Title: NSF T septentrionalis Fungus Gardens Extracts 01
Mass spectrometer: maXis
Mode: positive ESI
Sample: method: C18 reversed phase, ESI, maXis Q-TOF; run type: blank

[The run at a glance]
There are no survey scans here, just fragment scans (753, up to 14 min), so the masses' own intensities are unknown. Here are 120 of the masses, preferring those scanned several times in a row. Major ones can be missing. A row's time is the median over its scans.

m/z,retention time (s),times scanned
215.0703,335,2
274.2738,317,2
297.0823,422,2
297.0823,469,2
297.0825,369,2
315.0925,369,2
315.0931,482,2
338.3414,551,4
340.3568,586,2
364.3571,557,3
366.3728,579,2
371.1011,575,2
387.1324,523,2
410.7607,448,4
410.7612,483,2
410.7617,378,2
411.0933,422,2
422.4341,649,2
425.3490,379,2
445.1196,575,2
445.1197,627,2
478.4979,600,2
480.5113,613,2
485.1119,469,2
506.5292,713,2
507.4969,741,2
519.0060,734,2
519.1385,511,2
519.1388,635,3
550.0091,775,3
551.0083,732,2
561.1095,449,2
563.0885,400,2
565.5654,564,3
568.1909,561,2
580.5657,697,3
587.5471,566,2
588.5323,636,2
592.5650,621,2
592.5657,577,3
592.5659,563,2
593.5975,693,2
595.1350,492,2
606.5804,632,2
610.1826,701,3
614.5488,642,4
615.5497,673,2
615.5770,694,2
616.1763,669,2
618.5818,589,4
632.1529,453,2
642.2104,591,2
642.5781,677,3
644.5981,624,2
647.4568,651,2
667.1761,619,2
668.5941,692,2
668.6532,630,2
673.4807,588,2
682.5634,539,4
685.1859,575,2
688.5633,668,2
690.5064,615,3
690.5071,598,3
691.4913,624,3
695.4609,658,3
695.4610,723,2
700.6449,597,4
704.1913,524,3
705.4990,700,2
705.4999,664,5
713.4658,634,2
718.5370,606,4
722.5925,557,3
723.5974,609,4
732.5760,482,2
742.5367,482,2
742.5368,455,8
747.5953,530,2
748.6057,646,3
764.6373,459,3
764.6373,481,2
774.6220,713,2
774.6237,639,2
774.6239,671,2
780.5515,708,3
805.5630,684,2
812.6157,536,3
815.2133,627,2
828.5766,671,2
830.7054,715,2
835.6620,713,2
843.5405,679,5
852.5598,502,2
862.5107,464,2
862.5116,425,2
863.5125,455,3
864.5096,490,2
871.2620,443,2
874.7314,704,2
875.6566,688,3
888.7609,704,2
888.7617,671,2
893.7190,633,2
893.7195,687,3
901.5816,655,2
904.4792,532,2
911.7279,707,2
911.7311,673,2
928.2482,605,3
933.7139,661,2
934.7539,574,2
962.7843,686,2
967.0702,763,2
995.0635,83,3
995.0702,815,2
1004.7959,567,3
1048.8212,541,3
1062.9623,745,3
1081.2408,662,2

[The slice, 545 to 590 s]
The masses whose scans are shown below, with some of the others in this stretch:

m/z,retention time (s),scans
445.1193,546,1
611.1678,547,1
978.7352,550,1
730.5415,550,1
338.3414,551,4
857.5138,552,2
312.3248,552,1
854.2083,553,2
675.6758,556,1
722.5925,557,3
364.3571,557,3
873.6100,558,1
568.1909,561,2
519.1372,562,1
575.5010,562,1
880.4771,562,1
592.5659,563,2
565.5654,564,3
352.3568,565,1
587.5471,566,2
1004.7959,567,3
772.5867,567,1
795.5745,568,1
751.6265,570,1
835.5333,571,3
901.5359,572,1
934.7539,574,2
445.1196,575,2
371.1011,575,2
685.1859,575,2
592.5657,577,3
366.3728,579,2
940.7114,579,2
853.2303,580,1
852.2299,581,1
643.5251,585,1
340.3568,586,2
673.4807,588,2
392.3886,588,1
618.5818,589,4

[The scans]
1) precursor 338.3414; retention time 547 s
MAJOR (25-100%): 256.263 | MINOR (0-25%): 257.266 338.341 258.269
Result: [M+H]+ of C22H43NO; probably N-cyclohexylhexadecanamide, CCCCCCCCCCCCCCCC(=O)NC1CCCCC1 or a near isomer. Likely class: Fatty Acyls.
Peaks: 256.263 C16H34NO+ (loss of C6H10); 338.341 C22H44NO+ precursor

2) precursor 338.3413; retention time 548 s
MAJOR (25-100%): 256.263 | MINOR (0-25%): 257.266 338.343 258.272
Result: [M+H]+ of C22H43NO; probably N-cyclohexylhexadecanamide, CCCCCCCCCCCCCCCC(=O)NC1CCCCC1 or a near isomer. Likely class: Fatty Acyls.
Peaks: 256.263 C16H34NO+ (loss of C6H10); 338.343 C22H44NO+ precursor

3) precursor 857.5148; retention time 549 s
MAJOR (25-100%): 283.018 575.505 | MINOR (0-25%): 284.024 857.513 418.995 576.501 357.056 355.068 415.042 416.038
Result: Likely the lipid PI 34:2 (C43H79O13P, [M+Na]+).
Peaks: 283.018 C6H13NaO9P+; 575.505 C37H67O4+; 857.513 C43H79NaO13P+ precursor

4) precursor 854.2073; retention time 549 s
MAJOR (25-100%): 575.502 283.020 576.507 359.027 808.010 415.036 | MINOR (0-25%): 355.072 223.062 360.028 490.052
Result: Likely siloxane background ion. This scan alone may not settle the call.

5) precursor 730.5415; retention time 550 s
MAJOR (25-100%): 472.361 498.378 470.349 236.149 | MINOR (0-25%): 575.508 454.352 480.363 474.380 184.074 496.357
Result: Tentative composition C40H77NO8P+. This scan alone may not settle the call.

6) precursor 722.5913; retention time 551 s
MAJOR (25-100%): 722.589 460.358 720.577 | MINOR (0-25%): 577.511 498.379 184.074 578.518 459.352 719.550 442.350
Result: Tentative composition C43H80NO7+. This scan alone may not settle the call.

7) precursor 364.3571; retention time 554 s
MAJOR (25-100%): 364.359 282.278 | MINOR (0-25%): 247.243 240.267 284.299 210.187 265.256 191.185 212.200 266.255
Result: C24H46NO+; most likely C24H45NO as [M+H]+. No structure assigned.

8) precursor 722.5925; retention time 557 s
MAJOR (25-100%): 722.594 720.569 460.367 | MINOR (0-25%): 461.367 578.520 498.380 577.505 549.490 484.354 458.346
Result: Tentative composition C43H80NO7+. This scan alone may not settle the call.

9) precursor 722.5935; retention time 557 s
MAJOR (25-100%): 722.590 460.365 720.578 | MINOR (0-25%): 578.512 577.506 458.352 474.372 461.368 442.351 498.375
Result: Tentative composition C43H80NO7+.

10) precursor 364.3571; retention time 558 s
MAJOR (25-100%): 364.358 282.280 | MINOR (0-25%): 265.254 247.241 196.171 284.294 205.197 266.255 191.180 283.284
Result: C24H46NO+; most likely C24H45NO as [M+H]+. No structure assigned. This scan alone may not settle the call.
Peaks: 247.241 C18H31+ (loss of C6H15NO); 282.280 C18H36NO+ (loss of C6H10); 284.294 C18H38NO+ (loss of C6H8); 364.358 C24H46NO+ precursor

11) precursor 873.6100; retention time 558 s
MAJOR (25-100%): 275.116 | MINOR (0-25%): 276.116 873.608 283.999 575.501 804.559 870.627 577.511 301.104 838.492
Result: A weak lead: PC 42:9, C50H82NO8P, [M+NH4]+.
Peaks: 275.116 C11H20N2O4P+; 873.608 C50H86N2O8P+ precursor

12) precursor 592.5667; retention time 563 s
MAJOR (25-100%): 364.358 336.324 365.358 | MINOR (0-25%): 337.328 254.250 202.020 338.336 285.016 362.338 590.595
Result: Tentative composition C38H74NO3+. This scan alone may not settle the call.

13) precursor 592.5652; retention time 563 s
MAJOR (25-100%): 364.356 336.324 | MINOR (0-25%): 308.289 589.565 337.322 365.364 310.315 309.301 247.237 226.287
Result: Tentative composition C38H74NO3+. This scan alone may not settle the call.
Peaks: 336.324 C22H42NO+; 364.356 C24H46NO+

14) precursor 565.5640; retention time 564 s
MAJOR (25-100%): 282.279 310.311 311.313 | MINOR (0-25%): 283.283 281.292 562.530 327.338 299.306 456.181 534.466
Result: [M+H]+ of C36H72N2O2; a weak lead is N-[2-(hexadecanoylamino)ethyl]octadecanamide, CCCCCCCCCCCCCCCCCC(=O)NCCNC(=O)CCCCCCCCCCCCCCC or something close to it. This scan alone may not settle the call.
Peaks: 282.279 C18H36NO+; 299.306 C18H39N2O+; 310.311 C20H40NO+; 327.338 C20H43N2O+

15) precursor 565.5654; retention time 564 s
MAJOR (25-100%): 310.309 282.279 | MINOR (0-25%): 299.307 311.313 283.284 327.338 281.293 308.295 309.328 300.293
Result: [M+H]+ of C36H72N2O2; probably N-[2-(hexadecanoylamino)ethyl]octadecanamide, CCCCCCCCCCCCCCCCCC(=O)NCCNC(=O)CCCCCCCCCCCCCCC or a near isomer.
Peaks: 282.279 C18H36NO+; 308.295 C20H38NO+; 310.309 C20H40NO+; 327.338 C20H43N2O+

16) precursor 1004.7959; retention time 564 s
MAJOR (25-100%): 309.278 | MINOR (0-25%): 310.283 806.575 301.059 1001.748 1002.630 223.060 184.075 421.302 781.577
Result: Tentative composition C56H110NO13+.
Peaks: 184.075 C12H10NO+; 223.060 C11H11O5+; 309.278 C20H37O2+
Candidates for C56H106O13 [M+NH4]+, with the chance of each: Trehalose-6,6'-dibehenate, CCCCCCCCCCCCCCCCCCCCCC(=O)OCC1OC(OC2OC(COC(=O)CCCCCCCCCCCCCCCCCCCCC)C(O)C(O)C2O)C(O)C(O)C1O: 20%; none of these: 80%

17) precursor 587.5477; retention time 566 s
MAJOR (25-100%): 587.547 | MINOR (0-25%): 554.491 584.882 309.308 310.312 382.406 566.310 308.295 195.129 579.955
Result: Appears at about the same time as scan 15, and together they fit one molecule, C36H72N2O2, as [M+H]+ there and [M+Na]+ here. That would make the ion C36H72N2NaO2+.

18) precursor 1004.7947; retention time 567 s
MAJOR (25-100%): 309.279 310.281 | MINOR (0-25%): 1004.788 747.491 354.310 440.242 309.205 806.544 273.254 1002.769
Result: C56H110NO13+; most likely C56H106O13 as [M+NH4]+. No structure assigned. This scan alone may not settle the call.
Peaks: 309.279 C20H37O2+; 1004.788 C56H110NO13+ precursor

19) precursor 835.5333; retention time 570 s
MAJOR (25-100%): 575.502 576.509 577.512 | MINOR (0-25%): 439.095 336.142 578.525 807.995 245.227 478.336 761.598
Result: C43H80O13P+; most likely C43H79O13P as [M+H]+. No structure assigned. Likely class: Glycerophospholipids.
Peaks: 245.227 C18H29+; 575.502 C37H67O4+; 576.509 C37H68O4+•

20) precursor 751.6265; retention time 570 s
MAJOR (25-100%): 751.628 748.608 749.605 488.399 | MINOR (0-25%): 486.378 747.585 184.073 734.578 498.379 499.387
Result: Tentative composition C45H84NO7+. The selected precursor is its M+1 isotope peak.

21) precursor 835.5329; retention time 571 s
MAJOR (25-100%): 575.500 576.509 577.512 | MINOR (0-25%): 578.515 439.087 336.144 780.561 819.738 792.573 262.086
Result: Likely the lipid PI 34:2 (C43H79O13P, [M+H]+).
Peaks: 575.500 C37H67O4+; 576.509 C37H68O4+•

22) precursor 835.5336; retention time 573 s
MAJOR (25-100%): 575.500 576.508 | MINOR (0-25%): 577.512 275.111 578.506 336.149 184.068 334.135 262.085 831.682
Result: Tentative composition C43H80O13P+.

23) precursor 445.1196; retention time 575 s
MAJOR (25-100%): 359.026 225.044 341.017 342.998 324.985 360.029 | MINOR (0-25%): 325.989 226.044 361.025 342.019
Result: Likely siloxane background ion.

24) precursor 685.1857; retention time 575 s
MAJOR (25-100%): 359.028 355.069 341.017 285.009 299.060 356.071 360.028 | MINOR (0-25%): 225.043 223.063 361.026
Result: Likely siloxane background ion.

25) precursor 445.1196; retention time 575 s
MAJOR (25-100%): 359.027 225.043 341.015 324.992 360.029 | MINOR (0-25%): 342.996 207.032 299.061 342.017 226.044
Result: Likely siloxane background ion.

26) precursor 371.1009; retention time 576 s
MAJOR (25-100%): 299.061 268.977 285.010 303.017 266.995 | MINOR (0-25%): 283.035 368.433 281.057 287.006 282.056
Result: Likely siloxane background ion.

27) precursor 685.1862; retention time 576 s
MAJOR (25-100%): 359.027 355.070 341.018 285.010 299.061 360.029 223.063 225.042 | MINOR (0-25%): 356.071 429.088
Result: Likely siloxane background ion.

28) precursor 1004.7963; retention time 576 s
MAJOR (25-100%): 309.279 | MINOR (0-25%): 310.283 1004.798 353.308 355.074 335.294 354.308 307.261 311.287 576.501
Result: C56H110NO13+; most likely C56H106O13 as [M+NH4]+. No structure assigned.
Peaks: 309.279 C20H37O2+; 1004.798 C56H110NO13+ precursor
Candidates for C56H106O13 [M+NH4]+, with the chance of each: CCCCCCCCC=CCCCCCCCC(=O)OCCOCCOCCOCCOCCOCCOCCOCCOCCOCCOC(=O)CCCCCCCC=CCCCCCCCC (in silico): 14%; none of these: 86%

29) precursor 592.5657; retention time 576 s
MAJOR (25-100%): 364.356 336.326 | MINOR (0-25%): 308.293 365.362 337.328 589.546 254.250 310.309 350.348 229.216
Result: Tentative composition C38H74NO3+. This scan alone may not settle the call.
Peaks: 310.309 C20H40NO+; 336.326 C22H42NO+; 364.356 C24H46NO+

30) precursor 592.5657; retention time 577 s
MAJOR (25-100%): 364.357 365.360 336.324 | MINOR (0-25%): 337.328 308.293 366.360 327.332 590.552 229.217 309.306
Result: Tentative composition C38H74NO3+. This scan alone may not settle the call.
Peaks: 336.324 C22H42NO+; 364.357 C24H46NO+

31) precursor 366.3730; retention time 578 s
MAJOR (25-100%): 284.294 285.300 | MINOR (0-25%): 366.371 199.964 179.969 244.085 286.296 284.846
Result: [M+H]+ of C24H47NO; a weak lead is N-cyclohexyloctadecanamide, CCCCCCCCCCCCCCCCCC(=O)NC1CCCCC1 or something close to it.
Peaks: 284.294 C18H38NO+ (loss of C6H10); 366.371 C24H48NO+ precursor

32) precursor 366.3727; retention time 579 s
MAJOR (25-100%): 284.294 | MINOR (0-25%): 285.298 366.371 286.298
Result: [M+H]+ of C24H47NO; a weak lead is N-cyclohexyloctadecanamide, CCCCCCCCCCCCCCCCCC(=O)NC1CCCCC1 or something close to it.
Peaks: 284.294 C18H38NO+ (loss of C6H10); 366.371 C24H48NO+ precursor

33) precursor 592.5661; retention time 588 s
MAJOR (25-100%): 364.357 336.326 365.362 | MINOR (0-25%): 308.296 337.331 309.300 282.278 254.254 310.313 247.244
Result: C38H74NO3+; most likely C38H73NO3 as [M+H]+. No structure assigned.
Peaks: 282.278 C18H36NO+; 308.296 C20H38NO+; 336.326 C22H42NO+; 364.357 C24H46NO+

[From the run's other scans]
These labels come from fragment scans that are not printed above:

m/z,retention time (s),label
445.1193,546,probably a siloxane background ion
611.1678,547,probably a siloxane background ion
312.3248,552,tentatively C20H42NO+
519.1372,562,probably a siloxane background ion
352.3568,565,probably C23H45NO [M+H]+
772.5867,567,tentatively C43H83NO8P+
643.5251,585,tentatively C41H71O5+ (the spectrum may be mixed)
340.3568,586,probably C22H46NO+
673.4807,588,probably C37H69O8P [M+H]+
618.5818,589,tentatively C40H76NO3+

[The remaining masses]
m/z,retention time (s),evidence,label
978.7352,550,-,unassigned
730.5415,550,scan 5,tentatively C40H77NO8P+
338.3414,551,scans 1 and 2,"likely N-cyclohexylhexadecanamide or an isomer, C22H43NO [M+H]+, usually a lab contaminant"
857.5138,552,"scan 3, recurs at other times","likely PI 34:2, C43H79O13P [M+Na]+ (perhaps background, or a peak's tail)"
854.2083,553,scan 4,probably a siloxane background ion
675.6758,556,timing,"probably [2M+H]+ of the molecule that gives 338.3414 (likely N-cyclohexylhexadecanamide or an isomer), usually a lab contaminant"
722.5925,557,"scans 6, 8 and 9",tentatively C43H80NO7+
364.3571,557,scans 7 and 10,probably C24H45NO [M+H]+
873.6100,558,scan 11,"tentatively PC 42:9, C50H82NO8P [M+NH4]+"
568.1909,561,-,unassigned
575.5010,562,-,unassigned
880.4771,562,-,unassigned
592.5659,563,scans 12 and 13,tentatively C38H74NO3+
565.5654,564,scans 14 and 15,"likely N-[2-(hexadecanoylamino)ethyl]octadecanamide or an isomer, C36H72N2O2 [M+H]+, usually a lab contaminant"
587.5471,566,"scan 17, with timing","probably [M+Na]+ of the molecule that gives 565.5654 (likely N-[2-(hexadecanoylamino)ethyl]octadecanamide or an isomer), usually a lab contaminant"
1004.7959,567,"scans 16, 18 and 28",probably C56H106O13 [M+NH4]+
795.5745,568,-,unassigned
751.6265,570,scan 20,perhaps an isotope peak of C45H84NO7+
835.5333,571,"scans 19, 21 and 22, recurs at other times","likely PI 34:2, C43H79O13P [M+H]+ (perhaps background, or a peak's tail)"
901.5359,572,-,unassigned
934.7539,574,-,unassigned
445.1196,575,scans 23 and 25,probably a siloxane background ion
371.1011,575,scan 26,probably a siloxane background ion
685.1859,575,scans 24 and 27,probably a siloxane background ion
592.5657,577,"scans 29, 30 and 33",probably C38H73NO3 [M+H]+
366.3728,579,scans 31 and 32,"tentatively N-cyclohexyloctadecanamide or an isomer, C24H47NO [M+H]+, usually a lab contaminant"
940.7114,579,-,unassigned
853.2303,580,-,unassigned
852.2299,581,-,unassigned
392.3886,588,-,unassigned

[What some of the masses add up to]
- At 551 s, 2 masses probably come from one molecule, likely N-cyclohexylhexadecanamide or an isomer (C22H43NO), usually a lab contaminant: 338.3414 [M+H]+ and 675.6758 [2M+H]+.
- At 564 s, 2 masses probably come from one molecule, likely N-[2-(hexadecanoylamino)ethyl]octadecanamide or an isomer (C36H72N2O2), usually a lab contaminant: 565.5654 [M+H]+ and 587.5471 [M+Na]+.